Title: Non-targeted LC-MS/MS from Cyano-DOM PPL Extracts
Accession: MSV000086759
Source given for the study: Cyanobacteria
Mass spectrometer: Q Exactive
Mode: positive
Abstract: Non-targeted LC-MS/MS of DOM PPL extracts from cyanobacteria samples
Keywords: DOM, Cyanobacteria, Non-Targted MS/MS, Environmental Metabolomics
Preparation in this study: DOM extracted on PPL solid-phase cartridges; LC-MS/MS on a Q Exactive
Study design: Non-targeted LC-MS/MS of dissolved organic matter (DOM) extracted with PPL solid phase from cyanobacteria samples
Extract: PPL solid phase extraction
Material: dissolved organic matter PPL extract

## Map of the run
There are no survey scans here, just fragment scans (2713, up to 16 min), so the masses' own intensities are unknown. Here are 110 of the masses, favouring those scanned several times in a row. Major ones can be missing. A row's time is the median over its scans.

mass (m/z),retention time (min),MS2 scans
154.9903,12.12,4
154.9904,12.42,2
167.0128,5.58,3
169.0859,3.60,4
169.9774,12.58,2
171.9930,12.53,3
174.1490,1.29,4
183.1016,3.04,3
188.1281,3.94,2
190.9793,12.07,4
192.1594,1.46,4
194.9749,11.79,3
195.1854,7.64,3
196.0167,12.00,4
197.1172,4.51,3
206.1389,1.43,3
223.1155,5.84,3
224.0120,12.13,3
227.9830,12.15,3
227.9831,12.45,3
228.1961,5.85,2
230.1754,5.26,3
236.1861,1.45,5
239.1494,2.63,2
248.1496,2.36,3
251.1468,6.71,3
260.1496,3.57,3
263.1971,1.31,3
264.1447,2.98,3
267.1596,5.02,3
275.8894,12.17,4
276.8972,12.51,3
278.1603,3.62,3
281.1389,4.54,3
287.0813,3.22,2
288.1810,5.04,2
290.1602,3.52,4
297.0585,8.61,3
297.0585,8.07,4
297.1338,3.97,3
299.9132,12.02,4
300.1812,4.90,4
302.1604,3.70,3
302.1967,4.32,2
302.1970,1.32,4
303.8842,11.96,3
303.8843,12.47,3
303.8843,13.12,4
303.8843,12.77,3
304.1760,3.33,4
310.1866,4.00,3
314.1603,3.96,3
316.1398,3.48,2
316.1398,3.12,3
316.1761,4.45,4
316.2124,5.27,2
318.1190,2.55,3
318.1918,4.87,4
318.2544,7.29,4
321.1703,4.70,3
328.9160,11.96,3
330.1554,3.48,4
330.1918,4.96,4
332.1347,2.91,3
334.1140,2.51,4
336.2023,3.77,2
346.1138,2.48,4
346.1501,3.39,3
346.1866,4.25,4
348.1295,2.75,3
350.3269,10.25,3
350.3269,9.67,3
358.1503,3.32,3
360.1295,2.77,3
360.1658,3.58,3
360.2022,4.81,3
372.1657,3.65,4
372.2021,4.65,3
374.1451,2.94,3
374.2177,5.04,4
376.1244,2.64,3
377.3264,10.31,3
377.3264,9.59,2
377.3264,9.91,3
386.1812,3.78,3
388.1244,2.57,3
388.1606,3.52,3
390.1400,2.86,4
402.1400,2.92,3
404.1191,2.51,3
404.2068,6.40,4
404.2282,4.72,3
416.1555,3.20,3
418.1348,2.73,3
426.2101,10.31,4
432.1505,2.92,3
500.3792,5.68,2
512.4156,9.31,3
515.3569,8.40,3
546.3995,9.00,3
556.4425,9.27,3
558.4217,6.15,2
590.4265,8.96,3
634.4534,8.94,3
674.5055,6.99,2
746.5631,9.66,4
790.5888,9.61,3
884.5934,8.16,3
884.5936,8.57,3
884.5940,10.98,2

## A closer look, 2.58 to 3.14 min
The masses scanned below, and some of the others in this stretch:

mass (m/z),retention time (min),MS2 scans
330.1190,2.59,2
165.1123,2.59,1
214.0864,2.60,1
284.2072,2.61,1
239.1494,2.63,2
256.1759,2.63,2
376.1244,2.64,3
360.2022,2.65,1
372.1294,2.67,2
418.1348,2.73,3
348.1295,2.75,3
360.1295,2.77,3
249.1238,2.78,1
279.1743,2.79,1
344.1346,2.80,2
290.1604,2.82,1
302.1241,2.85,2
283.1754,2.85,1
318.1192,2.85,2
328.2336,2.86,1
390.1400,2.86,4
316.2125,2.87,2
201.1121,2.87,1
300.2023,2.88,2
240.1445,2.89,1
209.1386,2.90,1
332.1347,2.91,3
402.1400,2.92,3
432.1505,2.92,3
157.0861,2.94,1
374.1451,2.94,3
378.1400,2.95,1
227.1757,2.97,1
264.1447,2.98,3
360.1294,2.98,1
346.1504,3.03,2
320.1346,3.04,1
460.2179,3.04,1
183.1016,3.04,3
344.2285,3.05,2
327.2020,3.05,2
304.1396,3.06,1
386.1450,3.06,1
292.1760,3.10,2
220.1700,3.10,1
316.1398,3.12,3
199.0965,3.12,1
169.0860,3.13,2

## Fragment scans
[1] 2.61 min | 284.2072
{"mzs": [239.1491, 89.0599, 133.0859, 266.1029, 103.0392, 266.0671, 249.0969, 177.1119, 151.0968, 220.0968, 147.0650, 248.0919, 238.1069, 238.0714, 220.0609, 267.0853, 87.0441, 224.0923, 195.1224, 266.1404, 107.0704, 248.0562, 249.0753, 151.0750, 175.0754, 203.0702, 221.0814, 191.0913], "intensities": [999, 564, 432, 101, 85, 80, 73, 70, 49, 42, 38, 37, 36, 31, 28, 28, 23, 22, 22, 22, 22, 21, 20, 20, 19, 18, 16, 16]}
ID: Tentatively 3,6,9,12,15-Pentaoxaheptadecan-1-ol, CCOCCOCCOCCOCCOCCO (C12H26O6, [M+NH4]+).
Assigned peaks:
89.0599 C4H9O2+
103.0392 C4H7O3+
133.0859 C6H13O3+
151.0968 C6H15O4+ loss of C6H15NO2
239.1491 C10H23O6+ loss of C2H7N
Chance of each structure for C12H26O6 [M+NH4]+:
3,6,9,12,15-Pentaoxaheptadecan-1-ol, CCOCCOCCOCCOCCOCCO 52%
something else 48%

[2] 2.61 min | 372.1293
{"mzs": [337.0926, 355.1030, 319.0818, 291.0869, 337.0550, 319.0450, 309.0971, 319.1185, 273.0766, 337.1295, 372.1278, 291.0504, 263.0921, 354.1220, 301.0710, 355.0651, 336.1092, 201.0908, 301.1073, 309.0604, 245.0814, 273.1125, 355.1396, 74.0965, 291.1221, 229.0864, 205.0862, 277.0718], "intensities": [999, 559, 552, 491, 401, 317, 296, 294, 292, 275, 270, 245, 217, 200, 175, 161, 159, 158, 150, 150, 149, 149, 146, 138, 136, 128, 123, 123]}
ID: C16H22NO9+; most likely C16H18O9 as [M+NH4]+. No structure assigned. A better scan would help confirm this.
Assigned peaks:
201.0908 C13H13O2+ loss of C3H9NO7
205.0862 C12H13O3+ loss of C4H9NO6
229.0864 C14H13O3+
245.0814 C14H13O4+
263.0921 C14H15O5+ loss of C2H7NO4
273.0766 C15H13O5+
277.0718 C14H13O6+
291.0504 C14H11O7+
291.0869 C15H15O6+
301.0710 C16H13O6+
309.0604 C14H13O8+
309.0971 C15H17O7+ loss of CH5NO2
319.0818 C16H15O7+ loss of 2 H2O + NH3
336.1092 C16H18NO7+ loss of 2 H2O
337.0926 C16H17O8+ loss of H2O + NH3
355.1030 C16H19O9+ loss of NH3
372.1278 C16H22NO9+ (precursor)

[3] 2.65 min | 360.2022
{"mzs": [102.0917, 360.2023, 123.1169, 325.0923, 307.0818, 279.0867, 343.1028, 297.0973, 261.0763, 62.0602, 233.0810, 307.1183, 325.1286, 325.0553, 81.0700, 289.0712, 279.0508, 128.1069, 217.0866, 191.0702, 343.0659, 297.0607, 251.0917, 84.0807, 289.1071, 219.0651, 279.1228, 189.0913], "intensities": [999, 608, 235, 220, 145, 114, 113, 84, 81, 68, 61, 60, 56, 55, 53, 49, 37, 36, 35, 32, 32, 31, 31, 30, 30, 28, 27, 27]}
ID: C17H30NO7+; most likely C17H29NO7 as [M+H]+. No structure assigned.
Assigned peaks:
62.0602 C2H8NO+
81.0700 C6H9+
102.0917 C5H12NO+
123.1169 C9H15+
360.2023 C17H30NO7+ (precursor)

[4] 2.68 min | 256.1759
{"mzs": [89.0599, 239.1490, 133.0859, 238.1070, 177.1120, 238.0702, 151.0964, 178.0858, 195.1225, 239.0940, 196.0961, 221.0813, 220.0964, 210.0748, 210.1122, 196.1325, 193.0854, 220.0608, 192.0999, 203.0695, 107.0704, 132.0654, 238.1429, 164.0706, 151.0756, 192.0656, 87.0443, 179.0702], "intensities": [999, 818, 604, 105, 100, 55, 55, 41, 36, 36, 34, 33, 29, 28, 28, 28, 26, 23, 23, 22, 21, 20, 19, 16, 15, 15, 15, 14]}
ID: [M+NH4]+ of C10H22O6, probably pentaethylene glycol, OCCOCCOCCOCCOCCO. Likely class: Organooxygen compounds.
Assigned peaks:
89.0599 C4H9O2+
133.0859 C6H13O3+
151.0964 C6H15O4+ loss of C4H11NO2
177.1120 C8H17O4+
239.1490 C10H23O6+ loss of NH3
Chance of each structure for C10H22O6 [M+NH4]+:
pentaethylene glycol, OCCOCCOCCOCCOCCO 90%
something else 10%

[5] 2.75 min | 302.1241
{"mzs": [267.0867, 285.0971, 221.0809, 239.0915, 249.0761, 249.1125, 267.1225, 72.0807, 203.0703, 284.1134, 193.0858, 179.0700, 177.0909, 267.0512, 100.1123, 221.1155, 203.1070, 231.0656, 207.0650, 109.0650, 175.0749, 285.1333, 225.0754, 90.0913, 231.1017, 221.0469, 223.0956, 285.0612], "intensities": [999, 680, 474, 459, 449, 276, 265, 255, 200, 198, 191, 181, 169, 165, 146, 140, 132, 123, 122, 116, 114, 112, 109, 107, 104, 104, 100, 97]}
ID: Ion formula probably C13H20NO7+.
Assigned peaks:
109.0650 C7H9O+ loss of C6H11NO6
175.0749 C11H11O2+
177.0909 C11H13O2+ loss of C2H7NO5
179.0700 C10H11O3+ loss of C3H9NO4
193.0858 C11H13O3+ loss of C2H7NO4
203.0703 C12H11O3+
207.0650 C11H11O4+
221.0809 C12H13O4+
223.0956 C12H15O4+ loss of CH5NO3
225.0754 C11H13O5+ loss of C2H7NO2
231.0656 C13H11O4+
239.0915 C12H15O5+ loss of CH5NO2
249.0761 C13H13O5+ loss of 2 H2O + NH3
267.0867 C13H15O6+ loss of H2O + NH3
284.1134 C13H18NO6+ loss of H2O
285.0971 C13H17O7+ loss of NH3

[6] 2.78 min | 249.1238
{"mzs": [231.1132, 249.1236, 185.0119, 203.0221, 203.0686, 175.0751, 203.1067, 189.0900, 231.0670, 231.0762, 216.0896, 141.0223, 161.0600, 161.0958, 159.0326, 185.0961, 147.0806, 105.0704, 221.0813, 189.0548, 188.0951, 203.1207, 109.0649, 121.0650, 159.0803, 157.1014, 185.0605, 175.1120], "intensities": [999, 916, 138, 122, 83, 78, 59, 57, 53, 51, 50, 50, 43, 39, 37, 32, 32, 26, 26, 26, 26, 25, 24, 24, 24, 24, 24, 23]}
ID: C13H17N2O3+; most likely C13H16N2O3 as [M+H]+. No structure assigned.
Assigned peaks:
161.0600 C10H9O2+ loss of C3H8N2O
175.0751 C11H11O2+ loss of C2H6N2O
189.0900 C12H13O2+ loss of CH4N2O
231.1132 C13H15N2O2+ loss of H2O
249.1236 C13H17N2O3+ (precursor)

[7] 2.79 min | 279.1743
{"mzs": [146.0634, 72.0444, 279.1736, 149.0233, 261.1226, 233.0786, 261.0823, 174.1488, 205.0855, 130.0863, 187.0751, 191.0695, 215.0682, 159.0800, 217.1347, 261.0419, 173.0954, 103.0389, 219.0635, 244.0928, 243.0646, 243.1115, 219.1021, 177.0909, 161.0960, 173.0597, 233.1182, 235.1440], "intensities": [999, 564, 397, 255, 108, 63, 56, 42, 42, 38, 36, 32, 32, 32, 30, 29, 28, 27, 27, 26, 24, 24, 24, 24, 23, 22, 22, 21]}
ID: Fragments with one fitting formula: 72.0444 C3H6NO+. Candidate ion formulas, none certain: C12H27N2O3S+ 0.26. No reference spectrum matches.

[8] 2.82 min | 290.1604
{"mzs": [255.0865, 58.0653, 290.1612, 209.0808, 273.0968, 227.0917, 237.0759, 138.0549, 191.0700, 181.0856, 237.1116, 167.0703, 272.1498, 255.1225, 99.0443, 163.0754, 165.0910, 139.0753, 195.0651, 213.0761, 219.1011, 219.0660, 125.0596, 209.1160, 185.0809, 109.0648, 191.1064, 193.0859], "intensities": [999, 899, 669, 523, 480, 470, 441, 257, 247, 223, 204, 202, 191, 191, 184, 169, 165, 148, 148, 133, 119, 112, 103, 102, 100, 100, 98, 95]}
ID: Ion formula probably C13H24NO6+.
Assigned peaks:
99.0443 C5H7O2+ loss of C8H17NO4
109.0648 C7H9O+ loss of C6H15NO5
125.0596 C7H9O2+ loss of C6H15NO4
139.0753 C8H11O2+ loss of C5H13NO4
163.0754 C10H11O2+
165.0910 C10H13O2+
181.0856 C10H13O3+
185.0809 C9H13O4+ loss of C4H11NO2
191.0700 C11H11O3+
191.1064 C12H15O2+
193.0859 C11H13O3+
195.0651 C10H11O4+
209.0808 C11H13O4+
213.0761 C10H13O5+
219.1011 C13H15O3+
227.0917 C11H15O5+
237.1116 C13H17O4+ loss of 2 H2O + NH3
255.1225 C13H19O5+ loss of H2O + NH3
272.1498 C13H22NO5+ loss of H2O
290.1612 C13H24NO6+ (precursor)

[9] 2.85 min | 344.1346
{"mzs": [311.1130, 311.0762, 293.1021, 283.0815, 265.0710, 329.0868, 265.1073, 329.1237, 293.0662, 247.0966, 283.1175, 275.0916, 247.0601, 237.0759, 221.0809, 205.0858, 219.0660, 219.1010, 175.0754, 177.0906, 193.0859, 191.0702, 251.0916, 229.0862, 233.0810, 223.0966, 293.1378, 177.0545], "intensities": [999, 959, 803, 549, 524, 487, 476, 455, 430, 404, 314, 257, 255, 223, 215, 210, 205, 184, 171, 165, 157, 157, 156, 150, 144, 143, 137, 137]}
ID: C15H22NO8+; most likely C15H18O8 as [M+NH4]+. No structure assigned. A better scan would help confirm this.
Assigned peaks:
175.0754 C11H11O2+ loss of C4H11NO6
177.0545 C10H9O3+ loss of C5H13NO5
177.0906 C11H13O2+ loss of C4H9NO6
191.0702 C11H11O3+ loss of C4H11NO5
193.0859 C11H13O3+ loss of C4H9NO5
205.0858 C12H13O3+ loss of C3H9NO5
219.0660 C12H11O4+
219.1010 C13H15O3+ loss of C2H7NO5
221.0809 C12H13O4+ loss of C3H9NO4
223.0966 C12H15O4+ loss of C3H7NO4
229.0862 C14H13O3+
233.0810 C13H13O4+
237.0759 C12H13O5+ loss of C3H9NO3
247.0601 C13H11O5+
247.0966 C14H15O4+
251.0916 C13H15O5+ loss of C2H7NO3
265.0710 C13H13O6+
265.1073 C14H17O5+ loss of CH5NO3
283.0815 C13H15O7+ loss of C2H7NO
283.1175 C14H19O6+ loss of CH3NO2

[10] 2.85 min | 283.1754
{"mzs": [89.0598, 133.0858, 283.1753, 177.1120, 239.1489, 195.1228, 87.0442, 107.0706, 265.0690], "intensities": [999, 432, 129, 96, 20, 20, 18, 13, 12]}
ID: Level 2: Hexaethylene glycol | C12H26O7 | [M+H]+ | OCCOCCOCCOCCOCCOCCO.
Assigned peaks:
87.0442 C4H7O2+
89.0598 C4H9O2+ loss of C8H18O5
133.0858 C6H13O3+ loss of C6H14O4
177.1120 C8H17O4+ loss of C4H10O3
195.1228 C8H19O5+ loss of C4H8O2
239.1489 C10H23O6+ loss of C2H4O
283.1753 C12H27O7+ (precursor)

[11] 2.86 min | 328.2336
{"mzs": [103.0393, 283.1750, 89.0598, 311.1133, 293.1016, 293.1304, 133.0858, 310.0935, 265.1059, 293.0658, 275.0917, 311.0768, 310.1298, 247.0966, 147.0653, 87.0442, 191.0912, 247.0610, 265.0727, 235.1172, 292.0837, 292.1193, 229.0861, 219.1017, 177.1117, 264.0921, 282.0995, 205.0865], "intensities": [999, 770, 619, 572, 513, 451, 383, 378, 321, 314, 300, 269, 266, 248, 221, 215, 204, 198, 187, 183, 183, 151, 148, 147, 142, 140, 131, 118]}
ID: Ion formula probably C14H34NO7+. A better scan would help confirm this. Some main peaks are unassigned, so the spectrum may be mixed.

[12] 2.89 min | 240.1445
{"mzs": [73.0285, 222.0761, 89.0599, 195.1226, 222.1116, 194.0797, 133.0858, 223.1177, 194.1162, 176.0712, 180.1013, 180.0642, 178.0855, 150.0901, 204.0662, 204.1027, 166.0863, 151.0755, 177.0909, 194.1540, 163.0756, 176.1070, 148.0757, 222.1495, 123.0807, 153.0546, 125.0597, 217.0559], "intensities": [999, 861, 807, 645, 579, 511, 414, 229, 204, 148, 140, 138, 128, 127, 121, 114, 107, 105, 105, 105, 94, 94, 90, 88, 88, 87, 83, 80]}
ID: [M+NH4]+ of C9H18O6; a weak lead is methyl 2-[2-[2-(2-hydroxyethoxy)ethoxy]ethoxy]acetate, COC(=O)COCCOCCOCCO or something close to it. Likely class: Carboxylic acids and derivatives. A better scan would help confirm this.
Assigned peaks:
73.0285 C3H5O2+
89.0599 C4H9O2+ loss of C5H13NO4
123.0807 C8H11O+
125.0597 C7H9O2+
133.0858 C6H13O3+ loss of C3H9NO3
151.0755 C9H11O2+
195.1226 C8H19O5+ loss of CH3NO
Chance of each structure for C9H18O6 [M+NH4]+:
methyl 2-[2-[2-(2-hydroxyethoxy)ethoxy]ethoxy]acetate, COC(=O)COCCOCCOCCO 39%
2-[2-(2-hydroxyethoxy)ethoxy]ethyl 2-methoxyacetate, COCC(=O)OCCOCCOCCO 4%
something else 57%

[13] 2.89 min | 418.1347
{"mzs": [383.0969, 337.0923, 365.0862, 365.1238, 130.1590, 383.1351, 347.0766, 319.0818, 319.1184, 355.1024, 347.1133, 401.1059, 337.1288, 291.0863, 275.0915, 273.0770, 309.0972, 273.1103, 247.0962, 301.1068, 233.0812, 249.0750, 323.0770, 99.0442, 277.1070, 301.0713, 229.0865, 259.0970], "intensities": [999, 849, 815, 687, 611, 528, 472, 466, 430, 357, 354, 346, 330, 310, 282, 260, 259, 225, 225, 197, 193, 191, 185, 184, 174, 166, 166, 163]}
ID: Ion formula probably C17H24NO11+.
Assigned peaks:
99.0442 C5H7O2+
229.0865 C14H13O3+
233.0812 C13H13O4+ loss of C4H11NO7
247.0962 C14H15O4+ loss of C3H9NO7
249.0750 C13H13O5+ loss of C4H11NO6
259.0970 C15H15O4+
273.0770 C15H13O5+
275.0915 C15H15O5+
277.1070 C15H17O5+ loss of C2H7NO6
291.0863 C15H15O6+
301.0713 C16H13O6+
309.0972 C15H17O7+ loss of C2H7NO4
319.0818 C16H15O7+
323.0770 C15H15O8+
337.0923 C16H17O8+
347.0766 C17H15O8+
355.1024 C16H19O9+ loss of CH5NO2
365.0862 C17H17O9+ loss of 2 H2O + NH3
383.0969 C17H19O10+ loss of H2O + NH3
401.1059 C17H21O11+ loss of NH3

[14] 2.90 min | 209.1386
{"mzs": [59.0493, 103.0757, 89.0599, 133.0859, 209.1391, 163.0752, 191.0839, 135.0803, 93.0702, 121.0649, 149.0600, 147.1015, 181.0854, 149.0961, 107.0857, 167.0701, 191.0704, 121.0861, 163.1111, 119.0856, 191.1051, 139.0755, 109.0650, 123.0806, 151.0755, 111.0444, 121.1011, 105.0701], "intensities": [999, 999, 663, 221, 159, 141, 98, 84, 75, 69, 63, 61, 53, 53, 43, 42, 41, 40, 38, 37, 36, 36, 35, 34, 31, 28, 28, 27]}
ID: [M+H]+ of C9H20O5, probably COCCOCCOCCOCCO.
Assigned peaks:
59.0493 C3H7O+ loss of C6H14O4
89.0599 C4H9O2+ loss of C5H12O3
93.0702 C7H9+
103.0757 C5H11O2+ loss of C4H10O3
107.0857 C8H11+
121.0649 C8H9O+
133.0859 C6H13O3+ loss of C3H8O2
147.1015 C7H15O3+ loss of C2H6O2
209.1391 C9H21O5+ (precursor)
Chance of each structure for C9H20O5 [M+H]+:
COCCOCCOCCOCCO 80%
something else 20%

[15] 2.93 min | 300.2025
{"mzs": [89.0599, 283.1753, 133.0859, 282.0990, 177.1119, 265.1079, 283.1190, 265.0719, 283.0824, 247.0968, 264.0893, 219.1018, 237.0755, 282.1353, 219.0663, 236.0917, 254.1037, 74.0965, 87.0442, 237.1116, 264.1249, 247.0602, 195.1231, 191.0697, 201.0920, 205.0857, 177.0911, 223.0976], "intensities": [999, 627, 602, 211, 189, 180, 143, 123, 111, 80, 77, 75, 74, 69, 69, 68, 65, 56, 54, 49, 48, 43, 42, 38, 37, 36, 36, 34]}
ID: Appears at about the same time as scan 10, and together they fit one molecule, C12H26O7, as [M+H]+ there and [M+NH4]+ here. That would make the ion C12H30NO7+.
Assigned peaks:
87.0442 C4H7O2+
89.0599 C4H9O2+
133.0859 C6H13O3+
195.1231 C8H19O5+ loss of C4H11NO2
283.1753 C12H27O7+ loss of NH3

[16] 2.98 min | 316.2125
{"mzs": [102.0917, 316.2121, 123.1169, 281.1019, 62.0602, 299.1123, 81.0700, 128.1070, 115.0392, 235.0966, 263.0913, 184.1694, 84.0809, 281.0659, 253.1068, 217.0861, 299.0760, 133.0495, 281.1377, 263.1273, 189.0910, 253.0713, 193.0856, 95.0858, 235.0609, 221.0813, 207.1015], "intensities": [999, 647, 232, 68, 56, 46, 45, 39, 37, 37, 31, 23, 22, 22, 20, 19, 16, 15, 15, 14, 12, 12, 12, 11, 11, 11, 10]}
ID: C16H30NO5+; most likely C16H29NO5 as [M+H]+. No structure assigned.
Assigned peaks:
62.0602 C2H8NO+
81.0700 C6H9+
102.0917 C5H12NO+
123.1169 C9H15+ loss of C7H15NO5
316.2121 C16H30NO5+ (precursor)

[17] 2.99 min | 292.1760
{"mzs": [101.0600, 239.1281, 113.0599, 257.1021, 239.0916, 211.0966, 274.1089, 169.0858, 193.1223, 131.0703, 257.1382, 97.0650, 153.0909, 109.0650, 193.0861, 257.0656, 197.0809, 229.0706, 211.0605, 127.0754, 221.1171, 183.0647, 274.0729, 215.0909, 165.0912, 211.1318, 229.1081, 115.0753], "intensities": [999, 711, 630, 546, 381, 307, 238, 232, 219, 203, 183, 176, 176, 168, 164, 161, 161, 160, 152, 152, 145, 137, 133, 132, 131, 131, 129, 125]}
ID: Ion formula probably C13H26NO6+.
Assigned peaks:
97.0650 C6H9O+ loss of C7H17NO5
101.0600 C5H9O2+ loss of C8H17NO4
109.0650 C7H9O+
113.0599 C6H9O2+ loss of C7H17NO4
115.0753 C6H11O2+ loss of C7H15NO4
127.0754 C7H11O2+ loss of C6H15NO4
131.0703 C6H11O3+ loss of C7H15NO3
153.0909 C9H13O2+
165.0912 C10H13O2+
193.0861 C11H13O3+
193.1223 C12H17O2+
197.0809 C10H13O4+
211.0966 C11H15O4+
211.1318 C12H19O3+
215.0909 C10H15O5+
221.1171 C13H17O3+
229.1081 C11H17O5+
239.1281 C13H19O4+ loss of 2 H2O + NH3
257.1382 C13H21O5+ loss of H2O + NH3

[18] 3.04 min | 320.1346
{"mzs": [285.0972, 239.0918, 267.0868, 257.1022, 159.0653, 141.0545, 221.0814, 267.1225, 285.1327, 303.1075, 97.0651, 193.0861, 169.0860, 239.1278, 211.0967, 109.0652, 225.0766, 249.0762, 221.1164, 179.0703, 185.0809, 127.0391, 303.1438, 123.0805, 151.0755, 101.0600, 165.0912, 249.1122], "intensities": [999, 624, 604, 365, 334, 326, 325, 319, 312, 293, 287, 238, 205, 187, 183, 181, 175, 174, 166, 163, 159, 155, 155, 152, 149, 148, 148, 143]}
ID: C13H22NO8+; most likely C13H18O8 as [M+NH4]+. No structure assigned.
Assigned peaks:
97.0651 C6H9O+
101.0600 C5H9O2+
109.0652 C7H9O+
123.0805 C8H11O+ loss of C5H11NO7
127.0391 C6H7O3+ loss of C7H15NO5
141.0545 C7H9O3+ loss of C6H13NO5
151.0755 C9H11O2+ loss of C4H11NO6
159.0653 C7H11O4+ loss of C6H11NO4
165.0912 C10H13O2+ loss of C3H9NO6
169.0860 C9H13O3+ loss of C4H9NO5
179.0703 C10H11O3+
185.0809 C9H13O4+ loss of C4H9NO4
193.0861 C11H13O3+
211.0967 C11H15O4+ loss of C2H7NO4
221.0814 C12H13O4+
225.0766 C11H13O5+
239.0918 C12H15O5+
249.0762 C13H13O5+
257.1022 C12H17O6+ loss of CH5NO2
267.0868 C13H15O6+ loss of 2 H2O + NH3
285.0972 C13H17O7+ loss of H2O + NH3
303.1075 C13H19O8+ loss of NH3

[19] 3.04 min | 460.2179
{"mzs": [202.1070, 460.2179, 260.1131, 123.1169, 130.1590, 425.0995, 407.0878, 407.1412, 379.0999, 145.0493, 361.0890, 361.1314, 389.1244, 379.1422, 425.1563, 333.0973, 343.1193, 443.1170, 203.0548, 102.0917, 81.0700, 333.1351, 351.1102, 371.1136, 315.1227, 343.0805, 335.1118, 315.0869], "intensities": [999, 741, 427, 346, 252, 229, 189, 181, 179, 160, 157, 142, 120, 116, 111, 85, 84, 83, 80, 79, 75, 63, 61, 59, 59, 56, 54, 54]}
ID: Fragments with one fitting formula: 130.1590 C8H20N+, 123.1169 C9H15+, 102.0917 C5H12NO+, 81.0700 C6H9+. Candidate ion formulas, none certain: C21H34NO10+ 0.25. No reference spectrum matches.

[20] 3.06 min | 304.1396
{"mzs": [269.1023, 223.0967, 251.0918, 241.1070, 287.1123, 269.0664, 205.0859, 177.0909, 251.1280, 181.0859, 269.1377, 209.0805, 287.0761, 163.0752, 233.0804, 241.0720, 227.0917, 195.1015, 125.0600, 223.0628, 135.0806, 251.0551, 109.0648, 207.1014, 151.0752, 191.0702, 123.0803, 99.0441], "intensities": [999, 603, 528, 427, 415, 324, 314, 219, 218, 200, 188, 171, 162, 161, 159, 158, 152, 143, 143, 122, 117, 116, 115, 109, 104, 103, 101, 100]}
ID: C13H22NO7+; most likely C13H18O7 as [M+NH4]+. No structure assigned. A better scan would help confirm this.
Assigned peaks:
99.0441 C5H7O2+
109.0648 C7H9O+ loss of C6H13NO6
123.0803 C8H11O+ loss of C5H11NO6
125.0600 C7H9O2+ loss of C6H13NO5
135.0806 C9H11O+ loss of C4H11NO6
151.0752 C9H11O2+ loss of C4H11NO5
163.0752 C10H11O2+
177.0909 C11H13O2+
181.0859 C10H13O3+ loss of C3H9NO4
191.0702 C11H11O3+
195.1015 C11H15O3+ loss of C2H7NO4
205.0859 C12H13O3+
207.1014 C12H15O3+
209.0805 C11H13O4+
223.0967 C12H15O4+
227.0917 C11H15O5+ loss of C2H7NO2
233.0804 C13H13O4+
241.0720 C11H13O6+
241.1070 C12H17O5+ loss of CH5NO2
251.0918 C13H15O5+ loss of 2 H2O + NH3
269.1023 C13H17O6+ loss of H2O + NH3
287.1123 C13H19O7+ loss of NH3

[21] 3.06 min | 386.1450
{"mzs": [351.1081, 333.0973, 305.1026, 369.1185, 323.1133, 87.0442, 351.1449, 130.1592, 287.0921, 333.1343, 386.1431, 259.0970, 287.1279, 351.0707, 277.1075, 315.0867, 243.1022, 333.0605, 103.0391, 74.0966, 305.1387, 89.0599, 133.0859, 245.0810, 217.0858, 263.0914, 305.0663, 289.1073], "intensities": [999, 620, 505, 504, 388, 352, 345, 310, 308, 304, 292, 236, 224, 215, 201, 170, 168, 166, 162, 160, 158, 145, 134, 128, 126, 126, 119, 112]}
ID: C17H24NO9+; most likely C17H20O9 as [M+NH4]+. No structure assigned. A better scan would help confirm this.
Assigned peaks:
87.0442 C4H7O2+
89.0599 C4H9O2+
103.0391 C4H7O3+
133.0859 C6H13O3+
217.0858 C13H13O3+ loss of C4H11NO6
243.1022 C15H15O3+
245.0810 C14H13O4+
259.0970 C15H15O4+
263.0914 C14H15O5+ loss of C3H9NO4
277.1075 C15H17O5+ loss of C2H7NO4
287.0921 C16H15O5+
289.1073 C16H17O5+
305.0663 C15H13O7+
305.1026 C16H17O6+
315.0867 C17H15O6+
323.1133 C16H19O7+ loss of CH5NO2
333.0973 C17H17O7+ loss of 2 H2O + NH3
351.1081 C17H19O8+ loss of H2O + NH3
369.1185 C17H21O9+ loss of NH3
386.1431 C17H24NO9+ (precursor)

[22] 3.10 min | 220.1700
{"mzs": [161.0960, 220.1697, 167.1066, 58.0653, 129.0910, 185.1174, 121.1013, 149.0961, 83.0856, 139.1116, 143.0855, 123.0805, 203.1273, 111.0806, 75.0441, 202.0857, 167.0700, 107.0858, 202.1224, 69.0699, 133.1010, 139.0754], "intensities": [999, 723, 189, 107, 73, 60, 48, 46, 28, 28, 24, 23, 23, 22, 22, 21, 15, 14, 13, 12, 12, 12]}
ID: Ion formula probably C14H22NO+.
Assigned peaks:
58.0653 C3H8N+ loss of C11H14O
121.1013 C9H13+ loss of C5H9NO
149.0961 C10H13O+ loss of C4H9N
161.0960 C11H13O+ loss of C3H9N
220.1697 C14H22NO+ (precursor)

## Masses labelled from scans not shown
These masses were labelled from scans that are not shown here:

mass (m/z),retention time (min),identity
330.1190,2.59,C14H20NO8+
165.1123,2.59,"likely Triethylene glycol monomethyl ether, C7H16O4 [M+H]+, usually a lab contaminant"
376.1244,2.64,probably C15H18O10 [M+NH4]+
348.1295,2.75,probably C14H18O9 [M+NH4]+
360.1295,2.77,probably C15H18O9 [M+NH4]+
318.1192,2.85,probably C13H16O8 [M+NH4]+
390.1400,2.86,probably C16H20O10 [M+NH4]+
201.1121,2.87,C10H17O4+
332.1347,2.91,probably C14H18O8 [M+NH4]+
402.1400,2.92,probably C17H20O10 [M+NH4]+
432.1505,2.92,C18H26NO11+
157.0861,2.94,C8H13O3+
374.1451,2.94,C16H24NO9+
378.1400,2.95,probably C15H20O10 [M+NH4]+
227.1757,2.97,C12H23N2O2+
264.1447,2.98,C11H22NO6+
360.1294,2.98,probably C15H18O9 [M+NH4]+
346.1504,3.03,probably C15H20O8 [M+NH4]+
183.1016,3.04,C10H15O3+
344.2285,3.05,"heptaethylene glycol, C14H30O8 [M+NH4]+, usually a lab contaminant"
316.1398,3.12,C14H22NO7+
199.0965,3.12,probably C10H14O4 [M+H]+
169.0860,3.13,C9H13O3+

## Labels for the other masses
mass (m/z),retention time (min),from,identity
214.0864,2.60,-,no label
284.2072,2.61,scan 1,"tentatively 3,6,9,12,15-Pentaoxaheptadecan-1-ol, C12H26O6 [M+NH4]+, usually a lab contaminant"
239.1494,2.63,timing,"probably [M+H]+ of the molecule that gives 256.1759 (likely pentaethylene glycol), usually a lab contaminant"
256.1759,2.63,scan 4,"likely pentaethylene glycol, C10H22O6 [M+NH4]+, usually a lab contaminant"
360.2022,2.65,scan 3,probably C17H29NO7 [M+H]+
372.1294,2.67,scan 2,probably C16H18O9 [M+NH4]+
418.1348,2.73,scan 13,tentatively C17H24NO11+
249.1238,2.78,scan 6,probably C13H16N2O3 [M+H]+
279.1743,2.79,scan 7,no label
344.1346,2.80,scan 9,probably C15H18O8 [M+NH4]+
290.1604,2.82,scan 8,tentatively C13H24NO6+
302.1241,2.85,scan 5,tentatively C13H20NO7+
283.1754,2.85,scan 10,"putatively Hexaethylene glycol, C12H26O7 [M+H]+, usually a lab contaminant"
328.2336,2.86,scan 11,tentatively C14H34NO7+ (the spectrum may be mixed)
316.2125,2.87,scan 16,probably C16H29NO5 [M+H]+
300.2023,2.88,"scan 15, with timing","probably [M+NH4]+ of the molecule that gives 283.1754 (putatively Hexaethylene glycol), usually a lab contaminant"
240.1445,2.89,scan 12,"tentatively methyl 2-[2-[2-(2-hydroxyethoxy)ethoxy]ethoxy]acetate or an isomer, C9H18O6 [M+NH4]+, usually a lab contaminant"
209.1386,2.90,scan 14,"likely COCCOCCOCCOCCO, C9H20O5 [M+H]+, usually a lab contaminant"
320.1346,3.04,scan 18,probably C13H18O8 [M+NH4]+
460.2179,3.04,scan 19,no label
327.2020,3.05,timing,"probably [M+H]+ of the molecule that gives 344.2285 (heptaethylene glycol), usually a lab contaminant"
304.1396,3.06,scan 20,probably C13H18O7 [M+NH4]+
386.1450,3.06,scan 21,probably C17H20O9 [M+NH4]+
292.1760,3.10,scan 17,tentatively C13H26NO6+
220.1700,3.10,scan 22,tentatively C14H22NO+

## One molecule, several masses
- At 2.63 min, 2 masses probably come from one molecule, likely pentaethylene glycol (C10H22O6), usually a lab contaminant: 256.1759 [M+NH4]+ and 239.1494 [M+H]+.
- At 2.85 min, 2 masses probably come from one molecule, putatively Hexaethylene glycol (C12H26O7), usually a lab contaminant: 283.1754 [M+H]+ and 300.2023 [M+NH4]+.
- At 3.05 min, 2 masses probably come from one molecule, heptaethylene glycol (C14H30O8), usually a lab contaminant: 344.2285 [M+NH4]+ and 327.2020 [M+H]+.